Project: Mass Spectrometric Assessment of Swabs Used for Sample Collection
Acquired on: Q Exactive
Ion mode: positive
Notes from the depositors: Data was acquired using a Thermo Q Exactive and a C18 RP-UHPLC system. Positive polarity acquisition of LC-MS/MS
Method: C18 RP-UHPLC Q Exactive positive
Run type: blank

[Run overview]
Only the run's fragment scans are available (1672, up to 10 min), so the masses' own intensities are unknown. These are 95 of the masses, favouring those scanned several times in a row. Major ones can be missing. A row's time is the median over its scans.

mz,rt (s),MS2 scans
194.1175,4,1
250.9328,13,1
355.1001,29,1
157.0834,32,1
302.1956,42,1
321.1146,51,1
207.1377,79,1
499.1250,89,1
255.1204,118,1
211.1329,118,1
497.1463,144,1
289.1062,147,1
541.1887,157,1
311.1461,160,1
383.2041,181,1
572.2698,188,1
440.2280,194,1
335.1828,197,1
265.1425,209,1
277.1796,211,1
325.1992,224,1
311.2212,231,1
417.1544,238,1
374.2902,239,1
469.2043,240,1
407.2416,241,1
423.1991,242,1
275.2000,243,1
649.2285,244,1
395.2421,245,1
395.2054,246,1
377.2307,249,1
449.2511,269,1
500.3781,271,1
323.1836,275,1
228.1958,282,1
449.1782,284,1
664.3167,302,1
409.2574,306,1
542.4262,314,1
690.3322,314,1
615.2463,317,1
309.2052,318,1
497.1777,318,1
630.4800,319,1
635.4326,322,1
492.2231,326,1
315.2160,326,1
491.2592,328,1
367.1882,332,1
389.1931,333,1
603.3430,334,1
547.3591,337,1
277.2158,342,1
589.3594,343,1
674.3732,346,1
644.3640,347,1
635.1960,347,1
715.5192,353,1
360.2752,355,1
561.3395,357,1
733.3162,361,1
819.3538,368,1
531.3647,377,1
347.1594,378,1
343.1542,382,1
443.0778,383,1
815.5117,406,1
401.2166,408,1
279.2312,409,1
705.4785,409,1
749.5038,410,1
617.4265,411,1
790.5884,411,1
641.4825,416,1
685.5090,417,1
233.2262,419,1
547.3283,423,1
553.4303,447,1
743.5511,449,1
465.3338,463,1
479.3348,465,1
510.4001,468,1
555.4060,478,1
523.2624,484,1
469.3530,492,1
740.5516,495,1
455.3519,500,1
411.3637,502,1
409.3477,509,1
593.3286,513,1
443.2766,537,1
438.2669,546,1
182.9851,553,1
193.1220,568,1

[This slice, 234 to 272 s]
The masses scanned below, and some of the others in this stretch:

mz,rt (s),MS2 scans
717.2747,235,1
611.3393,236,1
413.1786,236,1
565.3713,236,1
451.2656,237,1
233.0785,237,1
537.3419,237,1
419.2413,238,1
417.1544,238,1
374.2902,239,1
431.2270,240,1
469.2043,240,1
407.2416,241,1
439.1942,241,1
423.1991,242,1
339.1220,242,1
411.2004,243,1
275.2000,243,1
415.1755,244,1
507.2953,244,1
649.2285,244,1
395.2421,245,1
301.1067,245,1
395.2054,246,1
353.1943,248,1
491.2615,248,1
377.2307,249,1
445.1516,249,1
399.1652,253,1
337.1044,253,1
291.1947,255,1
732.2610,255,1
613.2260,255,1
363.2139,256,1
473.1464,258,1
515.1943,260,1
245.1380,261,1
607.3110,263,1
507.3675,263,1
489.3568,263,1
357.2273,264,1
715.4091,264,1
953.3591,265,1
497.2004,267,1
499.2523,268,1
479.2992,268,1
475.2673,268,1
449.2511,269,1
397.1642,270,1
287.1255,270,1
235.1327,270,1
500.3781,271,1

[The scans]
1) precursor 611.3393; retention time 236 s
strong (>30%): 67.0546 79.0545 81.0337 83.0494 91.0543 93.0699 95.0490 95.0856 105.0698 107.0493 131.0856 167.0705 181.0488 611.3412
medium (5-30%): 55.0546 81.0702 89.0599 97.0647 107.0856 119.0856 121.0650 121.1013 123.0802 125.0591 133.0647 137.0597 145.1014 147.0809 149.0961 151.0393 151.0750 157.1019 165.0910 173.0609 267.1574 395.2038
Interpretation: Low-mass fragments fit 157.1019 C12H13+, 149.0961 C10H13O+, 145.1014 C11H13+, 131.0856 C10H11+, 123.0802 C8H11O+, 121.1013 C9H13+, 121.0650 C8H9O+, 119.0856 C9H11+, 107.0856 C8H11+, 107.0493 C7H7O+, 105.0698 C8H9+, 97.0647 C6H9O+, 95.0856 C7H11+, 95.0490 C6H7O+, 93.0699 C7H9+, 91.0543 C7H7+, 89.0599 C4H9O2+, 83.0494 C5H7O+, 81.0702 C6H9+, 81.0337 C5H5O+, 79.0545 C6H7+, 67.0546 C5H7+, 55.0546 C4H7+. Ranked ion formulas (unconfirmed): C32H51O11+, score 0.09.

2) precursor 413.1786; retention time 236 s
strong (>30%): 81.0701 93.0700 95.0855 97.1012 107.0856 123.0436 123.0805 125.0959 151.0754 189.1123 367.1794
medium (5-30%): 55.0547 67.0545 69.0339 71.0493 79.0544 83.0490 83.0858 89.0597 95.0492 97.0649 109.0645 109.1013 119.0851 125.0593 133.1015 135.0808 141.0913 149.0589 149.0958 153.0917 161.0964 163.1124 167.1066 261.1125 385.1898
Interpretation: Low-mass fragments fit 163.1124 C11H15O+, 153.0917 C9H13O2+, 141.0913 C8H13O2+, 135.0808 C9H11O+, 133.1015 C10H13+, 125.0959 C8H13O+, 123.0805 C8H11O+, 119.0851 C9H11+, 109.1013 C8H13+, 107.0856 C8H11+, 97.1012 C7H13+, 97.0649 C6H9O+, 95.0855 C7H11+, 95.0492 C6H7O+, 93.0700 C7H9+, 89.0597 C4H9O2+, 83.0858 C6H11+, 83.0490 C5H7O+, 81.0701 C6H9+, 79.0544 C6H7+, 71.0493 C4H7O+, 69.0339 C4H5O+, 67.0545 C5H7+, 55.0547 C4H7+. Ranked ion formulas (unconfirmed): C20H29O9+, score 0.18.

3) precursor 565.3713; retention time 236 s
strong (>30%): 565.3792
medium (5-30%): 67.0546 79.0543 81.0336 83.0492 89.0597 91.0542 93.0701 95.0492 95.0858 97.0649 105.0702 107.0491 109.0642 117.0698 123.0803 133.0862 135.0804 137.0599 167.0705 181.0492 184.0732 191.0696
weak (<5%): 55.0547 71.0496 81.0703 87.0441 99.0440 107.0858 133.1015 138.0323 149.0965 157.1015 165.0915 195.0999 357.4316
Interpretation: Low-mass fragments fit 165.0915 C10H13O2+, 157.1015 C12H13+, 149.0965 C10H13O+, 135.0804 C9H11O+, 133.1015 C10H13+, 133.0862 C6H13O3+, 123.0803 C8H11O+, 117.0698 C9H9+, 107.0858 C8H11+, 107.0491 C7H7O+, 105.0702 C8H9+, 99.0440 C5H7O2+, 97.0649 C6H9O+, 95.0858 C7H11+, 95.0492 C6H7O+, 93.0701 C7H9+, 91.0542 C7H7+, 89.0597 C4H9O2+, 87.0441 C4H7O2+, 83.0492 C5H7O+, 81.0703 C6H9+, 81.0336 C5H5O+, 79.0543 C6H7+, 71.0496 C4H7O+, 67.0546 C5H7+, 55.0547 C4H7+. Ranked ion formulas (unconfirmed): C32H53O8+, score 0.42.

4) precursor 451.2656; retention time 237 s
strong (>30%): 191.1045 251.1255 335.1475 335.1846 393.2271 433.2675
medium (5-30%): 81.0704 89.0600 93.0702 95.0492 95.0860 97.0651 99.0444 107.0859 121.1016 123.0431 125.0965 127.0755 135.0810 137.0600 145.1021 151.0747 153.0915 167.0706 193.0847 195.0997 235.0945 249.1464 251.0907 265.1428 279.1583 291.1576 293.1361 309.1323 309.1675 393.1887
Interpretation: Low-mass fragments fit 153.0915 C9H13O2+, 137.0600 C8H9O2+, 135.0810 C9H11O+, 127.0755 C7H11O2+, 125.0965 C8H13O+, 121.1016 C9H13+, 107.0859 C8H11+, 99.0444 C5H7O2+, 97.0651 C6H9O+, 95.0860 C7H11+, 95.0492 C6H7O+, 93.0702 C7H9+, 89.0600 C4H9O2+, 81.0704 C6H9+.

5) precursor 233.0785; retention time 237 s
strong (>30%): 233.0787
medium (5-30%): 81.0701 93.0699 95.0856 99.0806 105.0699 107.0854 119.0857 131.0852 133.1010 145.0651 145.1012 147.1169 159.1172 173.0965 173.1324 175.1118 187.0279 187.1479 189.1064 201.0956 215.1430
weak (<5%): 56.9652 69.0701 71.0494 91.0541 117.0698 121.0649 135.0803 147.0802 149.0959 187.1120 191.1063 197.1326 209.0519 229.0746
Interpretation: Tentative composition C11H14NaO4+.
Peaks:
- 69.0701 C5H9+
- 71.0494 C4H7O+
- 81.0701 C6H9+
- 91.0541 C7H7+
- 93.0699 C7H9+
- 95.0856 C7H11+
- 99.0806 C6H11O+
- 105.0699 C8H9+
- 107.0854 C8H11+
- 117.0698 C9H9+
- 119.0857 C9H11+
- 121.0649 C8H9O+
- 131.0852 C10H11+
- 135.0803 C9H11O+
- 145.0651 C10H9O+
- 147.0802 C10H11O+
- 149.0959 C10H13O+
- 233.0787 C11H14NaO4+ precursor

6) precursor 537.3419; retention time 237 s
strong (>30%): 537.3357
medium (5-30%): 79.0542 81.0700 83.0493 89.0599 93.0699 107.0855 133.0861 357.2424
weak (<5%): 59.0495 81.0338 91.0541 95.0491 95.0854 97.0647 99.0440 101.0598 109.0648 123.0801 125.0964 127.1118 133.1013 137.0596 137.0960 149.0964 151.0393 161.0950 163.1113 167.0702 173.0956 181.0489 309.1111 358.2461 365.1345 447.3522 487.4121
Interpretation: Ranked ion formulas (unconfirmed): C30H49O8+, score 0.88. If C30H49O8+: assigned product ions: 357.2424 C23H33O3+, 181.0489 C9H9O4+, 173.0956 C12H13O+, 167.0702 C9H11O3+, 163.1113 C11H15O+, 151.0393 C8H7O3+, 149.0964 C10H13O+, 137.0960 C9H13O+, 137.0596 C8H9O2+, 133.1013 C10H13+, 127.1118 C8H15O+, 125.0964 C8H13O+, 123.0801 C8H11O+, 109.0648 C7H9O+, 107.0855 C8H11+, 101.0598 C5H9O2+, 99.0440 C5H7O2+, 97.0647 C6H9O+, 95.0854 C7H11+, 95.0491 C6H7O+, 93.0699 C7H9+, 91.0541 C7H7+, 83.0493 C5H7O+, 81.0700 C6H9+, 81.0338 C5H5O+, 79.0542 C6H7+, 59.0495 C3H7O+.

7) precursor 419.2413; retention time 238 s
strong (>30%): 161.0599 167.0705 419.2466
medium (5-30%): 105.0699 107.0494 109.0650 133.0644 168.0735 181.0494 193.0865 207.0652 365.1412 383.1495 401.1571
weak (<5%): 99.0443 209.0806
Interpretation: Ranked ion formulas (unconfirmed): C24H35O6+, score 0.77. If C24H35O6+: peaks explained: 209.0806 C11H13O4+, 207.0652 C11H11O4+, 193.0865 C11H13O3+, 181.0494 C9H9O4+, 167.0705 C9H11O3+, 161.0599 C10H9O2+, 133.0644 C9H9O+, 109.0650 C7H9O+, 107.0494 C7H7O+, 105.0699 C8H9+, 99.0443 C5H7O2+.

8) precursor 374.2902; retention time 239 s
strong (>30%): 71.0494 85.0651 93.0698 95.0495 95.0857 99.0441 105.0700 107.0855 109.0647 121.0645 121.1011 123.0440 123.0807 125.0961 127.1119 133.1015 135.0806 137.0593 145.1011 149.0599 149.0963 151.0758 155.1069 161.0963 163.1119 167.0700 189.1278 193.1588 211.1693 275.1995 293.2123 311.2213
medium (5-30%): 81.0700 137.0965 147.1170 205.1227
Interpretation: Precursor ion composition C20H40NO5+; no structure assigned.
Peaks:
- 71.0494 C4H7O+
- 81.0700 C6H9+
- 85.0651 C5H9O+
- 93.0698 C7H9+
- 95.0495 C6H7O+
- 95.0857 C7H11+
- 99.0441 C5H7O2+
- 105.0700 C8H9+
- 107.0855 C8H11+
- 109.0647 C7H9O+
- 121.0645 C8H9O+
- 121.1011 C9H13+
- 123.0440 C7H7O2+
- 123.0807 C8H11O+
- 125.0961 C8H13O+
- 127.1119 C8H15O+
- 133.1015 C10H13+
- 135.0806 C9H11O+
- 137.0593 C8H9O2+
- 137.0965 C9H13O+
- 145.1011 C11H13+
- 147.1170 C11H15+
- 149.0599 C9H9O2+
- 149.0963 C10H13O+
- 151.0758 C9H11O2+
- 155.1069 C9H15O2+
- 161.0963 C11H13O+
- 163.1119 C11H15O+
- 167.0700 C9H11O3+
- 189.1278 C13H17O+
- 193.1588 C13H21O+
- 205.1227 C13H17O2+
- 211.1693 C13H23O2+
- 275.1995 C18H27O2+
- 293.2123 C18H29O3+
- 311.2213 C18H31O4+

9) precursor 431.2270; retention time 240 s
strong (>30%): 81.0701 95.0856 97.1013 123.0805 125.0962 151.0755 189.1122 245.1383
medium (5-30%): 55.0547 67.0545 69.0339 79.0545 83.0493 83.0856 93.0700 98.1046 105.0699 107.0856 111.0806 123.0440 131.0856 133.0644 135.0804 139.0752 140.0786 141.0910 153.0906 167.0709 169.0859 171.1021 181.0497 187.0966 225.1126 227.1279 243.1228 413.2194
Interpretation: Ion formula C21H35O9+; adduct and structure open.
Peaks:
- 55.0547 C4H7+
- 67.0545 C5H7+
- 69.0339 C4H5O+
- 79.0545 C6H7+
- 81.0701 C6H9+
- 83.0493 C5H7O+
- 83.0856 C6H11+
- 93.0700 C7H9+
- 95.0856 C7H11+
- 97.1013 C7H13+
- 105.0699 C8H9+
- 107.0856 C8H11+
- 111.0806 C7H11O+
- 123.0440 C7H7O2+
- 123.0805 C8H11O+
- 125.0962 C8H13O+
- 131.0856 C10H11+
- 133.0644 C9H9O+
- 135.0804 C9H11O+
- 139.0752 C8H11O2+
- 141.0910 C8H13O2+
- 151.0755 C9H11O2+
- 153.0906 C9H13O2+
- 167.0709 C9H11O3+
- 169.0859 C9H13O3+
- 171.1021 C9H15O3+
- 181.0497 C9H9O4+
- 187.0966 C9H15O4+
- 189.1122 C9H17O4+
- 225.1126 C12H17O4+
- 227.1279 C12H19O4+
- 243.1228 C12H19O5+
- 245.1383 C12H21O5+

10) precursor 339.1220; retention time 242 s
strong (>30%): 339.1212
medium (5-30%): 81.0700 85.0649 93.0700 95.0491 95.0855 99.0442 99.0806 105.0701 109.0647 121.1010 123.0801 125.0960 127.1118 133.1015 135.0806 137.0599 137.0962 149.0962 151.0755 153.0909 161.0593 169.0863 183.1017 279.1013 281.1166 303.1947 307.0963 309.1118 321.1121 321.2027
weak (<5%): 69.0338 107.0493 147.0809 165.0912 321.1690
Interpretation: Tentative composition C20H19O5+.
Peaks:
- 69.0338 C4H5O+
- 81.0700 C6H9+
- 85.0649 C5H9O+
- 93.0700 C7H9+
- 95.0491 C6H7O+
- 95.0855 C7H11+
- 99.0442 C5H7O2+
- 99.0806 C6H11O+
- 105.0701 C8H9+
- 107.0493 C7H7O+
- 109.0647 C7H9O+
- 121.1010 C9H13+
- 123.0801 C8H11O+
- 125.0960 C8H13O+
- 133.1015 C10H13+
- 135.0806 C9H11O+
- 137.0599 C8H9O2+
- 137.0962 C9H13O+
- 147.0809 C10H11O+
- 149.0962 C10H13O+
- 151.0755 C9H11O2+
- 153.0909 C9H13O2+
- 161.0593 C10H9O2+
- 165.0912 C10H13O2+
- 169.0863 C9H13O3+
- 279.1013 C18H15O3+
- 281.1166 C18H17O3+
- 307.0963 C19H15O4+
- 309.1118 C19H17O4+
- 321.1121 C20H17O4+
- 339.1212 C20H19O5+ precursor

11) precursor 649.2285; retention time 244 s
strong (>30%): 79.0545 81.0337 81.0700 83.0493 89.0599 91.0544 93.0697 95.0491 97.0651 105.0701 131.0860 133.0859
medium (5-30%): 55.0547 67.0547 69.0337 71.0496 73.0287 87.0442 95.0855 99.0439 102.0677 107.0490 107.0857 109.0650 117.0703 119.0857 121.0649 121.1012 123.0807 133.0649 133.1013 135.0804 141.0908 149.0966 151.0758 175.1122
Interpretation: Low-mass fragments fit 151.0758 C9H11O2+, 149.0966 C10H13O+, 141.0908 C8H13O2+, 135.0804 C9H11O+, 133.1013 C10H13+, 133.0859 C6H13O3+, 131.0860 C10H11+, 123.0807 C8H11O+, 121.1012 C9H13+, 121.0649 C8H9O+, 119.0857 C9H11+, 117.0703 C9H9+, 109.0650 C7H9O+, 107.0857 C8H11+, 107.0490 C7H7O+, 105.0701 C8H9+, 99.0439 C5H7O2+, 97.0651 C6H9O+, 95.0855 C7H11+, 95.0491 C6H7O+, 93.0697 C7H9+, 91.0544 C7H7+, 89.0599 C4H9O2+, 87.0442 C4H7O2+, 83.0493 C5H7O+, 81.0700 C6H9+, 81.0337 C5H5O+, 79.0545 C6H7+, 73.0287 C3H5O2+, 71.0496 C4H7O+, 69.0337 C4H5O+, 67.0547 C5H7+, 55.0547 C4H7+. Ranked ion formulas (unconfirmed): C35H37O12+, score 0.26.

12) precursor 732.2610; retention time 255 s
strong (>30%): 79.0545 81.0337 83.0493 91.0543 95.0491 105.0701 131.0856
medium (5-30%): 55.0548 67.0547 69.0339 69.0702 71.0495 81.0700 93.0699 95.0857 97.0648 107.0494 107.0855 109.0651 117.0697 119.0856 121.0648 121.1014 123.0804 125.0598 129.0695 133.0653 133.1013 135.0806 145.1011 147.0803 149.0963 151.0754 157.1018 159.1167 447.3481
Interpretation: Low-mass fragments fit 159.1167 C12H15+, 157.1018 C12H13+, 149.0963 C10H13O+, 145.1011 C11H13+, 135.0806 C9H11O+, 133.1013 C10H13+, 131.0856 C10H11+, 129.0695 C10H9+, 125.0598 C7H9O2+, 123.0804 C8H11O+, 121.1014 C9H13+, 121.0648 C8H9O+, 119.0856 C9H11+, 117.0697 C9H9+, 109.0651 C7H9O+, 107.0855 C8H11+, 107.0494 C7H7O+, 105.0701 C8H9+, 97.0648 C6H9O+, 95.0857 C7H11+, 95.0491 C6H7O+, 93.0699 C7H9+, 91.0543 C7H7+, 83.0493 C5H7O+, 81.0700 C6H9+, 81.0337 C5H5O+, 79.0545 C6H7+, 71.0495 C4H7O+, 69.0702 C5H9+, 69.0339 C4H5O+, 67.0547 C5H7+, 55.0548 C4H7+.

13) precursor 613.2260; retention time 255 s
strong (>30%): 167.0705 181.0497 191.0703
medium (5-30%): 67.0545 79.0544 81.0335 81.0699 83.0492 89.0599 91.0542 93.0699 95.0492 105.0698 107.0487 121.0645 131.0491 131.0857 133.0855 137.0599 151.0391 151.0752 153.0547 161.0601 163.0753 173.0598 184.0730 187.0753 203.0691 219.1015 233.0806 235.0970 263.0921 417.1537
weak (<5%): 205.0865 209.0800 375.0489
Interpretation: Likely formula C32H36O12 ([M+H]+, ion C32H37O12+).
Peaks:
- 67.0545 C5H7+
- 79.0544 C6H7+
- 81.0335 C5H5O+
- 81.0699 C6H9+
- 83.0492 C5H7O+
- 89.0599 C4H9O2+
- 91.0542 C7H7+
- 93.0699 C7H9+
- 95.0492 C6H7O+
- 105.0698 C8H9+
- 107.0487 C7H7O+
- 121.0645 C8H9O+
- 131.0491 C9H7O+
- 131.0857 C10H11+
- 133.0855 C6H13O3+
- 137.0599 C8H9O2+
- 151.0391 C8H7O3+
- 151.0752 C9H11O2+
- 153.0547 C8H9O3+
- 161.0601 C10H9O2+
- 163.0753 C10H11O2+
- 167.0705 C9H11O3+
- 173.0598 C11H9O2+
- 181.0497 C9H9O4+
- 187.0753 C12H11O2+
- 191.0703 C11H11O3+
- 205.0865 C12H13O3+
- 209.0800 C11H13O4+
- 219.1015 C13H15O3+
- 233.0806 C13H13O4+
- 235.0970 C13H15O4+
- 263.0921 C14H15O5+
- 417.1537 C22H25O8+

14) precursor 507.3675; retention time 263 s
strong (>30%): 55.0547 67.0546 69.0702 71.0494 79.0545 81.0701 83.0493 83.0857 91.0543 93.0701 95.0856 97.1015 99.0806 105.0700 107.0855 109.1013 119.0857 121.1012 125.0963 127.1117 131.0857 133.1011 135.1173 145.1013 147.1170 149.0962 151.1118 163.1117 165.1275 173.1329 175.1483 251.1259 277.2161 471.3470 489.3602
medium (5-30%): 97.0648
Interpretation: Ion formula C30H51O6+; adduct and structure open. This ion alone may not settle the call.
Peaks:
- 55.0547 C4H7+
- 67.0546 C5H7+
- 69.0702 C5H9+
- 71.0494 C4H7O+
- 79.0545 C6H7+
- 81.0701 C6H9+
- 83.0493 C5H7O+
- 83.0857 C6H11+
- 91.0543 C7H7+
- 93.0701 C7H9+
- 95.0856 C7H11+
- 97.0648 C6H9O+
- 97.1015 C7H13+
- 99.0806 C6H11O+
- 105.0700 C8H9+
- 107.0855 C8H11+
- 109.1013 C8H13+
- 119.0857 C9H11+
- 121.1012 C9H13+
- 125.0963 C8H13O+
- 127.1117 C8H15O+
- 131.0857 C10H11+
- 133.1011 C10H13+
- 135.1173 C10H15+
- 145.1013 C11H13+
- 147.1170 C11H15+
- 149.0962 C10H13O+
- 151.1118 C10H15O+
- 163.1117 C11H15O+
- 165.1275 C11H17O+
- 173.1329 C13H17+
- 175.1483 C13H19+
- 277.2161 C18H29O2+
- 471.3470 C30H47O4+

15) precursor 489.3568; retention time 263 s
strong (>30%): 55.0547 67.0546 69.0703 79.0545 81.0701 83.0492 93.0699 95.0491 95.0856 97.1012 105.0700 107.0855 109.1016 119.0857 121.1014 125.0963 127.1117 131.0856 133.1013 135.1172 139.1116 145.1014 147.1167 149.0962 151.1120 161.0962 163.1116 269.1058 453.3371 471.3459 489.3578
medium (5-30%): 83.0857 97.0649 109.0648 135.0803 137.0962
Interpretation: Ion formula C30H49O5+; adduct and structure open.
Peaks:
- 55.0547 C4H7+
- 67.0546 C5H7+
- 69.0703 C5H9+
- 79.0545 C6H7+
- 81.0701 C6H9+
- 83.0492 C5H7O+
- 83.0857 C6H11+
- 93.0699 C7H9+
- 95.0491 C6H7O+
- 95.0856 C7H11+
- 97.0649 C6H9O+
- 97.1012 C7H13+
- 105.0700 C8H9+
- 107.0855 C8H11+
- 109.0648 C7H9O+
- 109.1016 C8H13+
- 119.0857 C9H11+
- 121.1014 C9H13+
- 125.0963 C8H13O+
- 127.1117 C8H15O+
- 131.0856 C10H11+
- 133.1013 C10H13+
- 135.0803 C9H11O+
- 135.1172 C10H15+
- 137.0962 C9H13O+
- 139.1116 C9H15O+
- 145.1014 C11H13+
- 147.1167 C11H15+
- 149.0962 C10H13O+
- 151.1120 C10H15O+
- 161.0962 C11H13O+
- 163.1116 C11H15O+
- 453.3371 C30H45O3+
- 471.3459 C30H47O4+
- 489.3578 C30H49O5+ precursor

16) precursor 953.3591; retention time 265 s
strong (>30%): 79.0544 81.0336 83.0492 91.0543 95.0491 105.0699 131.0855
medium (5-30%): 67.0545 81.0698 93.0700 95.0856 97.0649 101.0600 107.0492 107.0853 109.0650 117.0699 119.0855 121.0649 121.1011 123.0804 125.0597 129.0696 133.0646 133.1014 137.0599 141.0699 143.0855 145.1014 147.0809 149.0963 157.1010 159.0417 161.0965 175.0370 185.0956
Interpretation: Low-mass fragments fit 157.1010 C12H13+, 149.0963 C10H13O+, 145.1014 C11H13+, 143.0855 C11H11+, 141.0699 C11H9+, 133.1014 C10H13+, 131.0855 C10H11+, 129.0696 C10H9+, 125.0597 C7H9O2+, 123.0804 C8H11O+, 121.1011 C9H13+, 121.0649 C8H9O+, 119.0855 C9H11+, 117.0699 C9H9+, 109.0650 C7H9O+, 107.0853 C8H11+, 107.0492 C7H7O+, 105.0699 C8H9+, 101.0600 C5H9O2+, 97.0649 C6H9O+, 95.0856 C7H11+, 95.0491 C6H7O+, 93.0700 C7H9+, 91.0543 C7H7+, 83.0492 C5H7O+, 81.0698 C6H9+, 81.0336 C5H5O+, 79.0544 C6H7+, 67.0545 C5H7+.

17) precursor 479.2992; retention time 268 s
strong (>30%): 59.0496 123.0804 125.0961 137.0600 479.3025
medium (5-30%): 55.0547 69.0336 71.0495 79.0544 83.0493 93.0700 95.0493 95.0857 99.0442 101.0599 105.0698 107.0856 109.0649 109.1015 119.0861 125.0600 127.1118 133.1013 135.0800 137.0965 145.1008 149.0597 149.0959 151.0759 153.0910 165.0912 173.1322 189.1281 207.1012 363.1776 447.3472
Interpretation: Ion formula C27H43O7+; adduct and structure open.
Peaks:
- 55.0547 C4H7+
- 59.0496 C3H7O+
- 69.0336 C4H5O+
- 71.0495 C4H7O+
- 79.0544 C6H7+
- 83.0493 C5H7O+
- 93.0700 C7H9+
- 95.0493 C6H7O+
- 95.0857 C7H11+
- 99.0442 C5H7O2+
- 101.0599 C5H9O2+
- 105.0698 C8H9+
- 107.0856 C8H11+
- 109.0649 C7H9O+
- 109.1015 C8H13+
- 119.0861 C9H11+
- 123.0804 C8H11O+
- 125.0600 C7H9O2+
- 125.0961 C8H13O+
- 127.1118 C8H15O+
- 133.1013 C10H13+
- 135.0800 C9H11O+
- 137.0600 C8H9O2+
- 137.0965 C9H13O+
- 145.1008 C11H13+
- 149.0597 C9H9O2+
- 149.0959 C10H13O+
- 151.0759 C9H11O2+
- 153.0910 C9H13O2+
- 165.0912 C10H13O2+
- 173.1322 C13H17+
- 189.1281 C13H17O+
- 207.1012 C12H15O3+
- 479.3025 C27H43O7+ precursor

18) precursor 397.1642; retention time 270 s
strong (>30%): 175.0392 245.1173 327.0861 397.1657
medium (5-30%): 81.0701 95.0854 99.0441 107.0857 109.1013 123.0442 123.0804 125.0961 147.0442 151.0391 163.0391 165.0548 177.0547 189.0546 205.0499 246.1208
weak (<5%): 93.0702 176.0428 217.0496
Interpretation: Tentative composition C23H25O6+.
Peaks:
- 81.0701 C6H9+
- 93.0702 C7H9+
- 95.0854 C7H11+
- 99.0441 C5H7O2+
- 107.0857 C8H11+
- 109.1013 C8H13+
- 123.0442 C7H7O2+
- 123.0804 C8H11O+
- 125.0961 C8H13O+
- 147.0442 C9H7O2+
- 151.0391 C8H7O3+
- 163.0391 C9H7O3+
- 165.0548 C9H9O3+
- 175.0392 C10H7O3+
- 177.0547 C10H9O3+
- 189.0546 C11H9O3+
- 205.0499 C11H9O4+
- 217.0496 C12H9O4+
- 245.1173 C15H17O3+
- 327.0861 C18H15O6+
- 397.1657 C23H25O6+ precursor

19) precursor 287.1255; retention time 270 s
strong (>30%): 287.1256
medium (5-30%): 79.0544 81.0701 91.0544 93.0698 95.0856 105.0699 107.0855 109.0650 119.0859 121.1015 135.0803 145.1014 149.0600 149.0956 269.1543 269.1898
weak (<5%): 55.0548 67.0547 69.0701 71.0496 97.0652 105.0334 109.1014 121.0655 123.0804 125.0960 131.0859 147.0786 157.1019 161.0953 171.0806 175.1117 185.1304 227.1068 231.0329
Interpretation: Likely formula C15H20O4 ([M+Na]+, ion C15H20NaO4+).
Peaks:
- 55.0548 C4H7+
- 67.0547 C5H7+
- 69.0701 C5H9+
- 71.0496 C4H7O+
- 79.0544 C6H7+
- 81.0701 C6H9+
- 91.0544 C7H7+
- 93.0698 C7H9+
- 95.0856 C7H11+
- 97.0652 C6H9O+
- 105.0334 C7H5O+
- 105.0699 C8H9+
- 107.0855 C8H11+
- 109.0650 C7H9O+
- 109.1014 C8H13+
- 119.0859 C9H11+
- 121.0655 C8H9O+
- 121.1015 C9H13+
- 123.0804 C8H11O+
- 125.0960 C8H13O+
- 131.0859 C10H11+
- 135.0803 C9H11O+
- 145.1014 C11H13+
- 147.0786 C8H12NaO+
- 149.0600 C9H9O2+
- 149.0956 C10H13O+
- 157.1019 C12H13+
- 161.0953 C11H13O+
- 171.0806 C12H11O+
- 175.1117 C12H15O+
- 227.1068 C15H15O2+
- 287.1256 C15H20NaO4+ precursor

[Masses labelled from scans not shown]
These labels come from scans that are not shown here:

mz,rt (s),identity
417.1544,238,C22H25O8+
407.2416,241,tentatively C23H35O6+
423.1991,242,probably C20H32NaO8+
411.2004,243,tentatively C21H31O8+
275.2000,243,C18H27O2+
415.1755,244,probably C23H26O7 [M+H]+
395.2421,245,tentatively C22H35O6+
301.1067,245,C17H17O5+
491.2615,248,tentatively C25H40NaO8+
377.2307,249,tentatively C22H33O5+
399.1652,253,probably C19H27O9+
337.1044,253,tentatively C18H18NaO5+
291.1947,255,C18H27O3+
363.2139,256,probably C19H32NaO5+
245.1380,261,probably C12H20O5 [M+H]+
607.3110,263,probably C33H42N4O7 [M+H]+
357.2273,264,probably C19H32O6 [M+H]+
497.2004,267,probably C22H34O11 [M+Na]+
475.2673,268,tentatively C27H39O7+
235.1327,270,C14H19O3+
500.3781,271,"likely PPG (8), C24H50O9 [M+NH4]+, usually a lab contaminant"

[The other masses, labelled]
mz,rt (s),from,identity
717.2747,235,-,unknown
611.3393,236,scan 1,unknown
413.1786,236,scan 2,unknown
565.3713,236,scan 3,unknown
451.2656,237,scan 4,unknown
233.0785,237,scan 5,tentatively C11H14NaO4+
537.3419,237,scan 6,unknown
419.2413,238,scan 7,unknown
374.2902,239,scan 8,C20H40NO5+
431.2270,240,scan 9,C21H35O9+
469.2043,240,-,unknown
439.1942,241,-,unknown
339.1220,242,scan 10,tentatively C20H19O5+
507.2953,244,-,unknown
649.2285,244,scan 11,unknown
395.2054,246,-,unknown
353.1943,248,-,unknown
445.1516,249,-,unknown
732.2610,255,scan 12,unknown
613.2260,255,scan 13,probably C32H36O12 [M+H]+
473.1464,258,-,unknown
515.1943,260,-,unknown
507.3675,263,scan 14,probably C30H51O6+
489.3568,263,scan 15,C30H49O5+
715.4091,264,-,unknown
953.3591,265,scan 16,unknown
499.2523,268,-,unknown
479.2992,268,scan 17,C27H43O7+
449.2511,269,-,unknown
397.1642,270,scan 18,tentatively C23H25O6+
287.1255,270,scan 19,probably C15H20O4 [M+Na]+